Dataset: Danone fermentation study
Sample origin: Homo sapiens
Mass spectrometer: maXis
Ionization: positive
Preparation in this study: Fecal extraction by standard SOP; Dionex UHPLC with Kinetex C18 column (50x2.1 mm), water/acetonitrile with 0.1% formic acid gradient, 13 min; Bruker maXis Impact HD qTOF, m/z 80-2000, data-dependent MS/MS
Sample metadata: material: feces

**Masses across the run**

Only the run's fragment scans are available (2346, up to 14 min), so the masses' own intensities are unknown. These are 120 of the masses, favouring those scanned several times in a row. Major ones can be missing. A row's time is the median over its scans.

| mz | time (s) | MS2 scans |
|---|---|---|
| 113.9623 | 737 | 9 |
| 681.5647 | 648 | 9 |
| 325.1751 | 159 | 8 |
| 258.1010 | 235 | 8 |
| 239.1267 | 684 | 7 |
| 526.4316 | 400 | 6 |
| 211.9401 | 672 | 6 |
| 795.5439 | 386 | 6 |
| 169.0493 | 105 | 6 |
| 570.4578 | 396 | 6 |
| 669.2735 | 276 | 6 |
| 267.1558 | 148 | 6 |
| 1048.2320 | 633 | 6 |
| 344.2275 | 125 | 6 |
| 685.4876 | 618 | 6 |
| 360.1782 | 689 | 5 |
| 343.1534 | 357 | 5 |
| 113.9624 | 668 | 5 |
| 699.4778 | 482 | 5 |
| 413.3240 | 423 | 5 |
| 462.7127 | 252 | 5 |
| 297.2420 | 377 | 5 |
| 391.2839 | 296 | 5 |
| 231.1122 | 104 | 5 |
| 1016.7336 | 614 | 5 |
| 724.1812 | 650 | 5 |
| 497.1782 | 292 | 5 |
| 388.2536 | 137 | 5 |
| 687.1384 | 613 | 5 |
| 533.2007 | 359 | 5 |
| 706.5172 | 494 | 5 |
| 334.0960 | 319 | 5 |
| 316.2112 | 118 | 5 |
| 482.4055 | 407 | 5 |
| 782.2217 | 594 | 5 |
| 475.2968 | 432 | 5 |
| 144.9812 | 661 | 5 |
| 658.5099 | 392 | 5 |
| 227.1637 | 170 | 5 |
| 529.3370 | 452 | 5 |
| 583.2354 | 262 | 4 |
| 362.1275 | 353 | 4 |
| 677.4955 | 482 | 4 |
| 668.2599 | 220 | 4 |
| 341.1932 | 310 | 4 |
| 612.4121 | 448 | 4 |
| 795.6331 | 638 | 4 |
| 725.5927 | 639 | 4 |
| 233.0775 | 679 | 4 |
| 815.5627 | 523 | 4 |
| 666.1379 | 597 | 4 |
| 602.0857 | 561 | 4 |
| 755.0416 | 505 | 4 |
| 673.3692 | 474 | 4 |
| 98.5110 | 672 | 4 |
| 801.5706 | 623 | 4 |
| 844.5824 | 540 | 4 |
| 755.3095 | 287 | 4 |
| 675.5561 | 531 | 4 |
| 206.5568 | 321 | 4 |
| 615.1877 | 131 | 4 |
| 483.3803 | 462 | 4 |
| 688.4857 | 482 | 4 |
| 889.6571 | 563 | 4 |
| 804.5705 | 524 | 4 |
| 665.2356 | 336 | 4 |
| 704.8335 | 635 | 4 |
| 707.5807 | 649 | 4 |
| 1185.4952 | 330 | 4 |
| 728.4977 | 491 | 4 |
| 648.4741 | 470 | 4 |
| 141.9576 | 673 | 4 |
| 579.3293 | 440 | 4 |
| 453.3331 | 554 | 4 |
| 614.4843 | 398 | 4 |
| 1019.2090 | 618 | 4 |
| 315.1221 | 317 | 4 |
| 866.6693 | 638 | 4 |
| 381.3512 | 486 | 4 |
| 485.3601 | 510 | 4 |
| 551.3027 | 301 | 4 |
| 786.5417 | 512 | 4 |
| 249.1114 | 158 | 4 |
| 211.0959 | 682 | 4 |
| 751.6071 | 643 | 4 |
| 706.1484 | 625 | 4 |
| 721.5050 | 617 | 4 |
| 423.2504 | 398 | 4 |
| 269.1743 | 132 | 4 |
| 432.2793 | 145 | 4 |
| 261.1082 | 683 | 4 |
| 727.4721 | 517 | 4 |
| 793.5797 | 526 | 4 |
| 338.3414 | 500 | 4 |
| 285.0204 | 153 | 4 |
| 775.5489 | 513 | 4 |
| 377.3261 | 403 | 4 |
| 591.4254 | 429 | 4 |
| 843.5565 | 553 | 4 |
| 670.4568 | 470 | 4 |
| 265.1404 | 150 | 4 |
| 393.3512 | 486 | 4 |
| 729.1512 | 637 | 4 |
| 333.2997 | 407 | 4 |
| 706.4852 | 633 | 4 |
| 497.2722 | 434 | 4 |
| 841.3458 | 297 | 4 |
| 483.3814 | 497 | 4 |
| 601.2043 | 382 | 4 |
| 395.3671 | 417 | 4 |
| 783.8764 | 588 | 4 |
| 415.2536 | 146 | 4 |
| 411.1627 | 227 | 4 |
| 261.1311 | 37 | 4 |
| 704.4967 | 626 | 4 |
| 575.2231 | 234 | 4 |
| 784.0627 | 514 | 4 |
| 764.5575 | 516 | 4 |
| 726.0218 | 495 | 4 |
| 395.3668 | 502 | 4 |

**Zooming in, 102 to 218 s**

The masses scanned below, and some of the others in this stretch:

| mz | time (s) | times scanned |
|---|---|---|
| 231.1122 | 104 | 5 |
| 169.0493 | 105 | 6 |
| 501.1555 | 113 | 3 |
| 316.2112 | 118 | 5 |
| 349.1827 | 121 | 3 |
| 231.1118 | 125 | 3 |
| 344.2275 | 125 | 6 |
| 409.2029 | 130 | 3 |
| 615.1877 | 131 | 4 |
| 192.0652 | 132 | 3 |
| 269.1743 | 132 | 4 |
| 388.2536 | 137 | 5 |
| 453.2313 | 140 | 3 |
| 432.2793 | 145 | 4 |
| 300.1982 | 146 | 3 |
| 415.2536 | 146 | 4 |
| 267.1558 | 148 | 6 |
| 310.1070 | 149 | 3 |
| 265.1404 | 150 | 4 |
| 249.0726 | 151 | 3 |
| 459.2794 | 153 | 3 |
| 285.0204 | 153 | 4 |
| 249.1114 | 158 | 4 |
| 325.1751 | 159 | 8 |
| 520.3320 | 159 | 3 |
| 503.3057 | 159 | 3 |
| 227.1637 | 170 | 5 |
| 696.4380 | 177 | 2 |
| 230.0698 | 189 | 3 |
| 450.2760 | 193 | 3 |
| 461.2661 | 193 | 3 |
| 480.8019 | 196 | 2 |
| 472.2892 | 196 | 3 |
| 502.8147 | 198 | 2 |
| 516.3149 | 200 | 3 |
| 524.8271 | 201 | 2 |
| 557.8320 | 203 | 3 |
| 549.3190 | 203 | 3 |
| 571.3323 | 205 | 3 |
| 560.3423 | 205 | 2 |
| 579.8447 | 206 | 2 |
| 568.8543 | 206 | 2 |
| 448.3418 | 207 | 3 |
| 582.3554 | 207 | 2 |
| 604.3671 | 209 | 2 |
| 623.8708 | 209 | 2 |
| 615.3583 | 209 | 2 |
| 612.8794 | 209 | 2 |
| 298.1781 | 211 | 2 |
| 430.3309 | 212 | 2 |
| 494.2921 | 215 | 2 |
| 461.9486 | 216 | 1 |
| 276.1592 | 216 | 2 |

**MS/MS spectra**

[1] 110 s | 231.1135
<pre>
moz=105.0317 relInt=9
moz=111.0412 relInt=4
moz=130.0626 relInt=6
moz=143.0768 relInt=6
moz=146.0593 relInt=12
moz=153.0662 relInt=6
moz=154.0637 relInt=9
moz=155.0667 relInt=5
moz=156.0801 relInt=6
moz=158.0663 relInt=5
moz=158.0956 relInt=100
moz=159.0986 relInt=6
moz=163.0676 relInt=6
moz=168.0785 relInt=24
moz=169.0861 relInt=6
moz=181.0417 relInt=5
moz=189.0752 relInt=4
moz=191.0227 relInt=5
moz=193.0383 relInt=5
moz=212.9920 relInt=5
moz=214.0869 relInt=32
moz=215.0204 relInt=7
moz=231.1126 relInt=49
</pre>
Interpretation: Ion C13H15N2O2+, likely [M+H]+ of C13H14N2O2; structure open. Estimated probability 0.97.
Assigned peaks: 231.1126 C13H15N2O2+ (precursor); 214.0869 C13H12NO2+ loss of NH3; 158.0956 C11H12N+ loss of C2H3NO2; 156.0801 C11H10N+ loss of C2H5NO2; 153.0662 C7H9N2O2+ loss of C6H6; 146.0593 C9H8NO+ loss of C4H7NO
Possible structures for C13H14N2O2 [M+H]+ (probability): Tetrahydroharman-3-carboxylic acid, CC1NC(C(=O)O)Cc2c1[nH]c1ccccc21, p=0.42; none of these, p=0.58

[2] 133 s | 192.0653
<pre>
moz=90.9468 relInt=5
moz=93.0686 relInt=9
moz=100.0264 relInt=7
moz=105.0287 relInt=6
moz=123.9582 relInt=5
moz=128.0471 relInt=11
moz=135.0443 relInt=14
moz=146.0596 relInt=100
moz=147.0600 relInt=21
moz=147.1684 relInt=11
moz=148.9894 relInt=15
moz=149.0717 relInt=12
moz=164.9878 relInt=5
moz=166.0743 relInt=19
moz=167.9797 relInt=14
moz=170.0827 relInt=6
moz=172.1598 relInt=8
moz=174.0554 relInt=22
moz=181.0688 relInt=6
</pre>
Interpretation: Ion C10H10NO3+, likely [M+H]+ of C10H9NO3; structure open. Estimated probability 0.91.
Assigned peaks: 174.0554 C10H8NO2+ loss of H2O; 146.0596 C9H8NO+ loss of CH2O2; 135.0443 C8H7O2+ loss of C2H3NO

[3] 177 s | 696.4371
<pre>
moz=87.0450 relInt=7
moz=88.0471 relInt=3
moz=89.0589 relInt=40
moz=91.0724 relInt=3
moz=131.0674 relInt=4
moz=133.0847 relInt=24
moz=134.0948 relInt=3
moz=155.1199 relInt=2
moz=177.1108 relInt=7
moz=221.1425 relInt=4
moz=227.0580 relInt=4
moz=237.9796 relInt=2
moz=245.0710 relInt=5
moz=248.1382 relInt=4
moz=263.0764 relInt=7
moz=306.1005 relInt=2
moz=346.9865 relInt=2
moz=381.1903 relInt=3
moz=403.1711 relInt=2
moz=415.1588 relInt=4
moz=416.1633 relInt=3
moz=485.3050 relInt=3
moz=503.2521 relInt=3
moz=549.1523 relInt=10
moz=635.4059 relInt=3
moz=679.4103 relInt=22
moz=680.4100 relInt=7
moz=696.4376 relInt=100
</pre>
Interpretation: Best structure, with high confidence: HO-PEG15-OH, OCCOCCOCCOCCOCCOCCOCCOCCOCCOCCOCCOCCOCCOCCOCCO (C30H62O16, [M+NH4]+). Estimated probability 0.92. Likely class: Organooxygen compounds.
Assigned peaks: 696.4376 C30H66NO16+ (precursor); 679.4103 C30H63O16+ loss of NH3; 381.1903 C20H29O7+; 263.0764 C10H15O8+; 227.0580 C13H9NO3+•; 89.0589 C4H9O2+ (*CCOCCO)
Possible structures for C30H62O16 [M+NH4]+ (probability): HO-PEG15-OH, OCCOCCOCCOCCOCCOCCOCCOCCOCCOCCOCCOCCOCCOCCOCCO, p=0.92; none of these, p=0.08

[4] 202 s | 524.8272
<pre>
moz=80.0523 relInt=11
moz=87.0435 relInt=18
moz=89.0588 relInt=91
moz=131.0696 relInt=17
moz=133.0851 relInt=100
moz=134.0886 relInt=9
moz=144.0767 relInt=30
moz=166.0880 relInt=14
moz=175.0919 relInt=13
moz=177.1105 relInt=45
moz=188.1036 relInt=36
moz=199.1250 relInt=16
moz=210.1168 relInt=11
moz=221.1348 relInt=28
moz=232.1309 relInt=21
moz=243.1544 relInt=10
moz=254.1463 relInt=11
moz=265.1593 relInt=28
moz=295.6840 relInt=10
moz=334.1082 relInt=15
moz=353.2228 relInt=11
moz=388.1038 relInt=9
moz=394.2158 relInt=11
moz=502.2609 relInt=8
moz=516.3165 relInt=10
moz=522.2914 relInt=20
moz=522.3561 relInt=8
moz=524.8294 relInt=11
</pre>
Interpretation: Low-mass fragments fit 89.0588 C4H9O2+, 87.0435 C4H7O2+.

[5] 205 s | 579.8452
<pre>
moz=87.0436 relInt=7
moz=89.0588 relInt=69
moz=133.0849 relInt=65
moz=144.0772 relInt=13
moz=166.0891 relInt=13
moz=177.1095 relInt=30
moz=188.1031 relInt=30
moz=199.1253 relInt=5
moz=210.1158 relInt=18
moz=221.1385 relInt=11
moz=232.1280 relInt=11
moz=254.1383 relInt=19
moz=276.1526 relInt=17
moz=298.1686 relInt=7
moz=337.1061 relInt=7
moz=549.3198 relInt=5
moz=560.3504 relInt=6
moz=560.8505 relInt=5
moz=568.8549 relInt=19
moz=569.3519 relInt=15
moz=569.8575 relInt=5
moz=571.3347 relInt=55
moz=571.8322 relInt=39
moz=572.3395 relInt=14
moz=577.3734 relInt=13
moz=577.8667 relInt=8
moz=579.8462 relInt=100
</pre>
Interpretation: Low-mass fragments fit 89.0588 C4H9O2+, 87.0436 C4H7O2+.

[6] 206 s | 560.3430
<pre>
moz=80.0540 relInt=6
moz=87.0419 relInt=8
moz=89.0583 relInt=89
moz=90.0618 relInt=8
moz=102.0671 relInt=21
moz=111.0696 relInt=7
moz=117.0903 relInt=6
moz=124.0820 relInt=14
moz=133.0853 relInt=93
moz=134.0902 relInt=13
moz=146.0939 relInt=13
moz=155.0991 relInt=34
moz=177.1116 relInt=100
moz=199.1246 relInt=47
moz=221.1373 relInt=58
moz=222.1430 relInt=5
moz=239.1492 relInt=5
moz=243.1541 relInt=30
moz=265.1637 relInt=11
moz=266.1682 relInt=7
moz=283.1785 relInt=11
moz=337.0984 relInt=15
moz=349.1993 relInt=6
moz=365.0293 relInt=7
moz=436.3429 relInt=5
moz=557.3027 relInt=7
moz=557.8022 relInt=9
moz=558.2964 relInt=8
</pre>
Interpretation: Tentative composition C28H50NO10+. A better scan would help confirm this. Estimated probability 0.80.
Assigned peaks: 436.3429 C26H46NO4+; 337.0984 C12H19NO10+•; 283.1785 C15H25NO4+•; 265.1637 C12H25O6+; 239.1492 C10H23O6+; 221.1373 C10H21O5+; 177.1116 C8H17O4+; 133.0853 C6H13O3+; 117.0903 C6H13O2+

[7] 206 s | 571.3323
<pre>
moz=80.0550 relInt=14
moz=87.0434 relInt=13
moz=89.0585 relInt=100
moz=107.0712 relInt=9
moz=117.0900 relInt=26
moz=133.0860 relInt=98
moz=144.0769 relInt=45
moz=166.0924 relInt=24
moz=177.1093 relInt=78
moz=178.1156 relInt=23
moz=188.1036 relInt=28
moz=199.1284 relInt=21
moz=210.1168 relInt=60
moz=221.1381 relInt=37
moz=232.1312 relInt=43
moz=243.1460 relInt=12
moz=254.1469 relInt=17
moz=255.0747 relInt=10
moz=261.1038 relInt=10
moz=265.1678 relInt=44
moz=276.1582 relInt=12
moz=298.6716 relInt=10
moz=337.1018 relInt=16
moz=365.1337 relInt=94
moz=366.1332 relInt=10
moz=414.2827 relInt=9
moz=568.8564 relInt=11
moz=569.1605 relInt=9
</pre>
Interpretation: Low-mass fragments fit 133.0860 C6H13O3+, 87.0434 C4H7O2+.

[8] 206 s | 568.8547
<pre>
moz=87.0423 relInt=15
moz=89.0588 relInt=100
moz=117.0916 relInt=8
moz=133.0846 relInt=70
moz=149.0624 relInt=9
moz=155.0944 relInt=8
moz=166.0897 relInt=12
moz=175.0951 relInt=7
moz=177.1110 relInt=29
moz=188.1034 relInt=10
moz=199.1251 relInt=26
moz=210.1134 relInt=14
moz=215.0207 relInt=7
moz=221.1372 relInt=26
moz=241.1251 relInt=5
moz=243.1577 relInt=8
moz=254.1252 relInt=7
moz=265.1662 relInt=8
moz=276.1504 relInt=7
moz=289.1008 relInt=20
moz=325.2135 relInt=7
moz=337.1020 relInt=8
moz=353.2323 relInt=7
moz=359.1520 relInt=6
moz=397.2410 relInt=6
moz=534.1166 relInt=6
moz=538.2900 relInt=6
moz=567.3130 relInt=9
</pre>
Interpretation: Low-mass fragments fit 117.0916 C6H13O2+, 89.0588 C4H9O2+.

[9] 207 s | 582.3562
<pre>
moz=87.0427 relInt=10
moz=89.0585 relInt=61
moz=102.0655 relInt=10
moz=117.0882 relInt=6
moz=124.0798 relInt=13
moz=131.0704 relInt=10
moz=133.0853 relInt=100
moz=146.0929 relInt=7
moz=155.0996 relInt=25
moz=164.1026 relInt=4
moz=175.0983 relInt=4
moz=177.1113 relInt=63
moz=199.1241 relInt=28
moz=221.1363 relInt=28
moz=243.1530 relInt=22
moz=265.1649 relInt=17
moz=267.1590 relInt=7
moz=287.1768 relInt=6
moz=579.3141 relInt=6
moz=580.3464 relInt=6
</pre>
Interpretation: Low-mass fragments fit 131.0704 C6H11O3+, 102.0655 C3H8N3O+.

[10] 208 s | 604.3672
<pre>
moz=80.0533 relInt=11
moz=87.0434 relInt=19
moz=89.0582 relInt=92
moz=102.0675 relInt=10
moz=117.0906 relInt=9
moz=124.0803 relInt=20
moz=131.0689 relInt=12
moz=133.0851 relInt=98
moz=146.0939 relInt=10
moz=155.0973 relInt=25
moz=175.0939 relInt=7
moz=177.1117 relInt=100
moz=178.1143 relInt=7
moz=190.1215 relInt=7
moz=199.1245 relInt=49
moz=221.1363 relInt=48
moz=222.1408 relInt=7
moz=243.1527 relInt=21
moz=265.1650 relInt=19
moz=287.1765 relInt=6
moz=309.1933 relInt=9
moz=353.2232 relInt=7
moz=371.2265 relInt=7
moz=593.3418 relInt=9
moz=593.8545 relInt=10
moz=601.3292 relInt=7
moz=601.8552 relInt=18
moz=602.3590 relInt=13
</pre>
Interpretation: Ion formula C30H54NO11+; adduct and structure open. A better scan would help confirm this.

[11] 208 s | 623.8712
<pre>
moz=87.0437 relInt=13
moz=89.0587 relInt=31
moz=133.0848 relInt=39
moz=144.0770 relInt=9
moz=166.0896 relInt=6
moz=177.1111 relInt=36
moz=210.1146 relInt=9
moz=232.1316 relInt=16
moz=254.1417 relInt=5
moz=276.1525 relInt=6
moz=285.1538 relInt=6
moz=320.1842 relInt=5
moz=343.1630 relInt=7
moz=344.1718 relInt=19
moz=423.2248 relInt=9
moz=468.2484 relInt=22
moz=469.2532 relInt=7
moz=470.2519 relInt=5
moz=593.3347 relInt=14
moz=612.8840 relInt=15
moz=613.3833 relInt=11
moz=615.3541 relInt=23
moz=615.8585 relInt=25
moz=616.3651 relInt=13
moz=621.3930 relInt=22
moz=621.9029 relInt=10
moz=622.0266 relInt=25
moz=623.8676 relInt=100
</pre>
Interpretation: Low-mass fragments fit 89.0587 C4H9O2+, 87.0437 C4H7O2+.

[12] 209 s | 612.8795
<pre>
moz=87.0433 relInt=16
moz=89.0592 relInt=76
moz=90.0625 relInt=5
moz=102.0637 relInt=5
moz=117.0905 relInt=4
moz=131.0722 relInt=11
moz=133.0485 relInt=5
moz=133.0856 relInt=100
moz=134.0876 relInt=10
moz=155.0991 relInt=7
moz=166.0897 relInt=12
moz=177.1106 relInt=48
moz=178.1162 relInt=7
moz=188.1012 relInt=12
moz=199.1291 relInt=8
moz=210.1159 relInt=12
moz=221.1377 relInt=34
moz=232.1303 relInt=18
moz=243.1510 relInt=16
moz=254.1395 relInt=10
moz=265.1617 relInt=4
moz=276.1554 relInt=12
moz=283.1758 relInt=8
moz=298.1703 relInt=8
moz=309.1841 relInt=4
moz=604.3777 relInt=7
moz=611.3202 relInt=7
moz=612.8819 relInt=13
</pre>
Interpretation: Low-mass fragments fit 89.0592 C4H9O2+, 87.0433 C4H7O2+.

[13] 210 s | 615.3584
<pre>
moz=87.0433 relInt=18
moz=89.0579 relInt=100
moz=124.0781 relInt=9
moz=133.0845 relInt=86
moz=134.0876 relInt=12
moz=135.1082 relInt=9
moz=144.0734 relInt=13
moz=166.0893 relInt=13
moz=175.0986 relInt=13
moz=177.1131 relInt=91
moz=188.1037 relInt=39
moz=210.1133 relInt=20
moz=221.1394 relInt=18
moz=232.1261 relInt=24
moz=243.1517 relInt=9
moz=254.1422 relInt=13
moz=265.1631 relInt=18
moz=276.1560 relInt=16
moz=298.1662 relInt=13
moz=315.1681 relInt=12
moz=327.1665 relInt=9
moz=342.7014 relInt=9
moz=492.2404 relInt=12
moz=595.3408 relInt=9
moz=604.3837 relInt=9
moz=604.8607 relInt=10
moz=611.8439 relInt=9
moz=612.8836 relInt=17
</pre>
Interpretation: Low-mass fragments fit 87.0433 C4H7O2+.

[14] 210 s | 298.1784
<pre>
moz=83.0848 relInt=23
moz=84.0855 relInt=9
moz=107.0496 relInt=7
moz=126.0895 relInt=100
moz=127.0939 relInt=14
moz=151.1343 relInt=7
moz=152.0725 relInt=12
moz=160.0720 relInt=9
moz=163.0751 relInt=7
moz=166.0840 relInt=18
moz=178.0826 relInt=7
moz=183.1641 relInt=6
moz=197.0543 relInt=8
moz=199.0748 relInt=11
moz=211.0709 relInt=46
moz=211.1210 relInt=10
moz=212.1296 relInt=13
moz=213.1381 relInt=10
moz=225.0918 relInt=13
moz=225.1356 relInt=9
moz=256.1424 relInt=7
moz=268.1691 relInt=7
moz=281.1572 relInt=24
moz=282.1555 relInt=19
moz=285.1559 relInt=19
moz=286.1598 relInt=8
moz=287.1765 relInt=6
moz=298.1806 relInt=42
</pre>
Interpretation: Tentative composition C19H24NO2+. A better scan would help confirm this. Much of the strong signal is not assigned to this ion.

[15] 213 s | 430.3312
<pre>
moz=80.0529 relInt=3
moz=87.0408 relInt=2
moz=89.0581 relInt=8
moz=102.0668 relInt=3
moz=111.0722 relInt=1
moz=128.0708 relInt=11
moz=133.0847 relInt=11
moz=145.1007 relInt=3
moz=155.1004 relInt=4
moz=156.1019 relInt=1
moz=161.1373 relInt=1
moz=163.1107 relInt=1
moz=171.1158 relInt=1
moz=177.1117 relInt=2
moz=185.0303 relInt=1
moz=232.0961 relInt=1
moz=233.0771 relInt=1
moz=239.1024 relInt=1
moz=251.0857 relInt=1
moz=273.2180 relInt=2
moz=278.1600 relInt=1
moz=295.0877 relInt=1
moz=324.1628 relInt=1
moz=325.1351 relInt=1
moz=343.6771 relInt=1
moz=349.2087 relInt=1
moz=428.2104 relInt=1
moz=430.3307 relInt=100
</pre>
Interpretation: Tentative composition C27H44NO3+.

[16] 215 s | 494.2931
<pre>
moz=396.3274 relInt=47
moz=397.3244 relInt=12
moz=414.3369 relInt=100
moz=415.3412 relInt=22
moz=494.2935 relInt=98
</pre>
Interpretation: Ion C27H44NO5S+, likely [M+H]+ of C27H43NO5S; structure open. Estimated probability 0.79.
Assigned peaks: 494.2935 C27H44NO5S+ (precursor); 414.3369 C27H44NO2+ loss of SO3; 396.3274 C27H42NO+ loss of H2O4S

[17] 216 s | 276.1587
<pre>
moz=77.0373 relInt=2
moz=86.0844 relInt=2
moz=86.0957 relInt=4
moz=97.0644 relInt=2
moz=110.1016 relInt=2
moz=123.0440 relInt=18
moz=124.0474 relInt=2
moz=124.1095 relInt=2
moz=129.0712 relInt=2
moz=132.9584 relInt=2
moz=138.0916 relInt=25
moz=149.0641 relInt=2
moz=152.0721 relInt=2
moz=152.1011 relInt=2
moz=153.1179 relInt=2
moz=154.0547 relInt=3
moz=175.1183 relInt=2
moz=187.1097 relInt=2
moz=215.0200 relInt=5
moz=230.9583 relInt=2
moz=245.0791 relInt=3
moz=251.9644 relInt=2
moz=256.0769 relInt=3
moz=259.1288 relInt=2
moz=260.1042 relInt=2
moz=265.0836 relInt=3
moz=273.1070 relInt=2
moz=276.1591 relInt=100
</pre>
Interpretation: Ion C16H22NO3+, likely [M+H]+ of C16H21NO3; structure open. Estimated probability 0.83.
Assigned peaks: 276.1591 C16H22NO3+ (precursor); 138.0916 C8H12NO+; 123.0440 C7H7O2+; 97.0644 C6H9O+; 86.0957 C5H12N+

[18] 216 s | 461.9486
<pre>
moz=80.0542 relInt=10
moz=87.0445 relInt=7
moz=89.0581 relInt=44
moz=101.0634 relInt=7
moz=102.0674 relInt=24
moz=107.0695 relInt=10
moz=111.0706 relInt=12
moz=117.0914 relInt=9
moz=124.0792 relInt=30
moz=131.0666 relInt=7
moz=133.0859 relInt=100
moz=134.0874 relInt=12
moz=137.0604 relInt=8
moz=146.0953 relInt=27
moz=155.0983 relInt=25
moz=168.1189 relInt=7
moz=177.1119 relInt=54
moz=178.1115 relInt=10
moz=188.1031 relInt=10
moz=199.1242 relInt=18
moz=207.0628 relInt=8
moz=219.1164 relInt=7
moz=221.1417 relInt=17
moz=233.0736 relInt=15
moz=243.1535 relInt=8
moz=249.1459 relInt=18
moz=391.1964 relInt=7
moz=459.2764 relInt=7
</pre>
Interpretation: Low-mass fragments fit 146.0953 C10H12N+, 137.0604 C8H9O2+, 133.0859 C6H13O3+, 117.0914 C6H13O2+, 107.0695 C4H11O3+, 87.0445 C4H7O2+.

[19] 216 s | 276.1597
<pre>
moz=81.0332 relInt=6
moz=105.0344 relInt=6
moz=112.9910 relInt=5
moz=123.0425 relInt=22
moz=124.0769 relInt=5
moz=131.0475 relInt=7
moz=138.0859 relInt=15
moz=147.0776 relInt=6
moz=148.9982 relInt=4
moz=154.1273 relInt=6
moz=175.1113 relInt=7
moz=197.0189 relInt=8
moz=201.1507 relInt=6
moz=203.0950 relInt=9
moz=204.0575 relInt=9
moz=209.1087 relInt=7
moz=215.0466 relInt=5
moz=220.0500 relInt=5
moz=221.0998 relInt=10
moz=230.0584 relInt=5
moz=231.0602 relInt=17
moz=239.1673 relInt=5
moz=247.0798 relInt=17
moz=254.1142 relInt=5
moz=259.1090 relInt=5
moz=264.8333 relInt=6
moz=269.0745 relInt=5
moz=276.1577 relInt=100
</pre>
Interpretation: Ion formula C16H22NO3+; adduct and structure open. A better scan would help confirm this.

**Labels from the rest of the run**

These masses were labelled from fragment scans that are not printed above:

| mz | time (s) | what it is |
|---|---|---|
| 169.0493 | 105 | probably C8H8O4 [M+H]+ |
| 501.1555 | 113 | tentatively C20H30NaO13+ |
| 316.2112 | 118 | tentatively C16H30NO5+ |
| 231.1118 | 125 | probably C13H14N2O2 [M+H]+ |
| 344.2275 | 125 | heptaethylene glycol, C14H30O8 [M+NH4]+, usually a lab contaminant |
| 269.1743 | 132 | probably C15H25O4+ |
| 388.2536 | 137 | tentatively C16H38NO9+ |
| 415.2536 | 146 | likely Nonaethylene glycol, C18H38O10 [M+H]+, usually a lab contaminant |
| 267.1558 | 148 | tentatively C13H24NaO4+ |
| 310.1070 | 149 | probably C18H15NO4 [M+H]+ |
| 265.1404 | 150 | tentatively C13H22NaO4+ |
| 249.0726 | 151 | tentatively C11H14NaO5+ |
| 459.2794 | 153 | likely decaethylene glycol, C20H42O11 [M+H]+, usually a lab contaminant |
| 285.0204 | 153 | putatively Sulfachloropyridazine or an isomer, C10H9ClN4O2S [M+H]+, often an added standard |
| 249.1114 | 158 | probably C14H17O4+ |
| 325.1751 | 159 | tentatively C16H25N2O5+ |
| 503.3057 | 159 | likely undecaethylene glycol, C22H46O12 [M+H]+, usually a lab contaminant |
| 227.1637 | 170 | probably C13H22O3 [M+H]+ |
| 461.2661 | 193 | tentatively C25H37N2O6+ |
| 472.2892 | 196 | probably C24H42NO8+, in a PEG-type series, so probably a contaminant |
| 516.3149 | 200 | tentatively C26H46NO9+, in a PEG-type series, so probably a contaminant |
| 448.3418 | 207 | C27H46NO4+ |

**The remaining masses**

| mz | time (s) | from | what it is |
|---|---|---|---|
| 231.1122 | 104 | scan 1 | probably C13H14N2O2 [M+H]+ |
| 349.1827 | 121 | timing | probably [M+Na]+ of the molecule that gives 344.2275 (heptaethylene glycol), usually a lab contaminant |
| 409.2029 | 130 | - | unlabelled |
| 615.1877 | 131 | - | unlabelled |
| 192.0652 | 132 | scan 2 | probably C10H9NO3 [M+H]+ |
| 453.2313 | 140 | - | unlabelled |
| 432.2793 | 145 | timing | probably [M+NH4]+ of the molecule that gives 415.2536 (likely Nonaethylene glycol), usually a lab contaminant |
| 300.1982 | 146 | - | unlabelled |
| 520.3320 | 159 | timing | probably [M+NH4]+ of the molecule that gives 503.3057 (likely undecaethylene glycol), usually a lab contaminant |
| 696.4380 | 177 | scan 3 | HO-PEG15-OH, C30H62O16 [M+NH4]+, usually a lab contaminant |
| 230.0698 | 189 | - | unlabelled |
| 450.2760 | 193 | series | likely an ethoxylated polymer, one of a series with steps of C2H4O |
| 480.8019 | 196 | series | likely an ethoxylated polymer, one of a series with steps of C2H4O |
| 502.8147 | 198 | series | likely an ethoxylated polymer, one of a series with steps of C2H4O |
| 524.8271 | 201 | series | likely an ethoxylated polymer, one of a series with steps of C2H4O |
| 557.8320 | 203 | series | likely an ethoxylated polymer, one of a series with steps of C2H4O |
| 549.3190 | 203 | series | likely an ethoxylated polymer, one of a series with steps of C2H4O |
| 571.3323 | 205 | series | likely an ethoxylated polymer, one of a series with steps of C2H4O |
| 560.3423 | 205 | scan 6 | tentatively C28H50NO10+, in a PEG-type series, so probably a contaminant |
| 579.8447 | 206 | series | likely an ethoxylated polymer, one of a series with steps of C2H4O |
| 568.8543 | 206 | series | likely an ethoxylated polymer, one of a series with steps of C2H4O |
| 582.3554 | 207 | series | likely an ethoxylated polymer, one of a series with steps of C2H4O |
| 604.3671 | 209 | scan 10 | probably C30H54NO11+, in a PEG-type series, so probably a contaminant |
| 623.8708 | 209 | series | likely an ethoxylated polymer, one of a series with steps of C2H4O |
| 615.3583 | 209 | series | likely an ethoxylated polymer, one of a series with steps of C2H4O |
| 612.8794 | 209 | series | likely an ethoxylated polymer, one of a series with steps of C2H4O |
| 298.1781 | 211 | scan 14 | tentatively C19H24NO2+ (the spectrum may be mixed) |
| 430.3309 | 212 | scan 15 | tentatively C27H44NO3+ |
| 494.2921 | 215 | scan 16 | probably C27H43NO5S [M+H]+ |
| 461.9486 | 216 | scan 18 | unlabelled |
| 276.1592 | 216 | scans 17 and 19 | probably C16H21NO3 [M+H]+ |

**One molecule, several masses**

- At 125 s, 2 masses probably come from one molecule, heptaethylene glycol (C14H30O8), usually a lab contaminant: 344.2275 [M+NH4]+ and 349.1827 [M+Na]+.
- At 146 s, 2 masses probably come from one molecule, likely Nonaethylene glycol (C18H38O10), usually a lab contaminant: 415.2536 [M+H]+ and 432.2793 [M+NH4]+.
- At 159 s, 2 masses probably come from one molecule, likely undecaethylene glycol (C22H46O12), usually a lab contaminant: 503.3057 [M+H]+ and 520.3320 [M+NH4]+.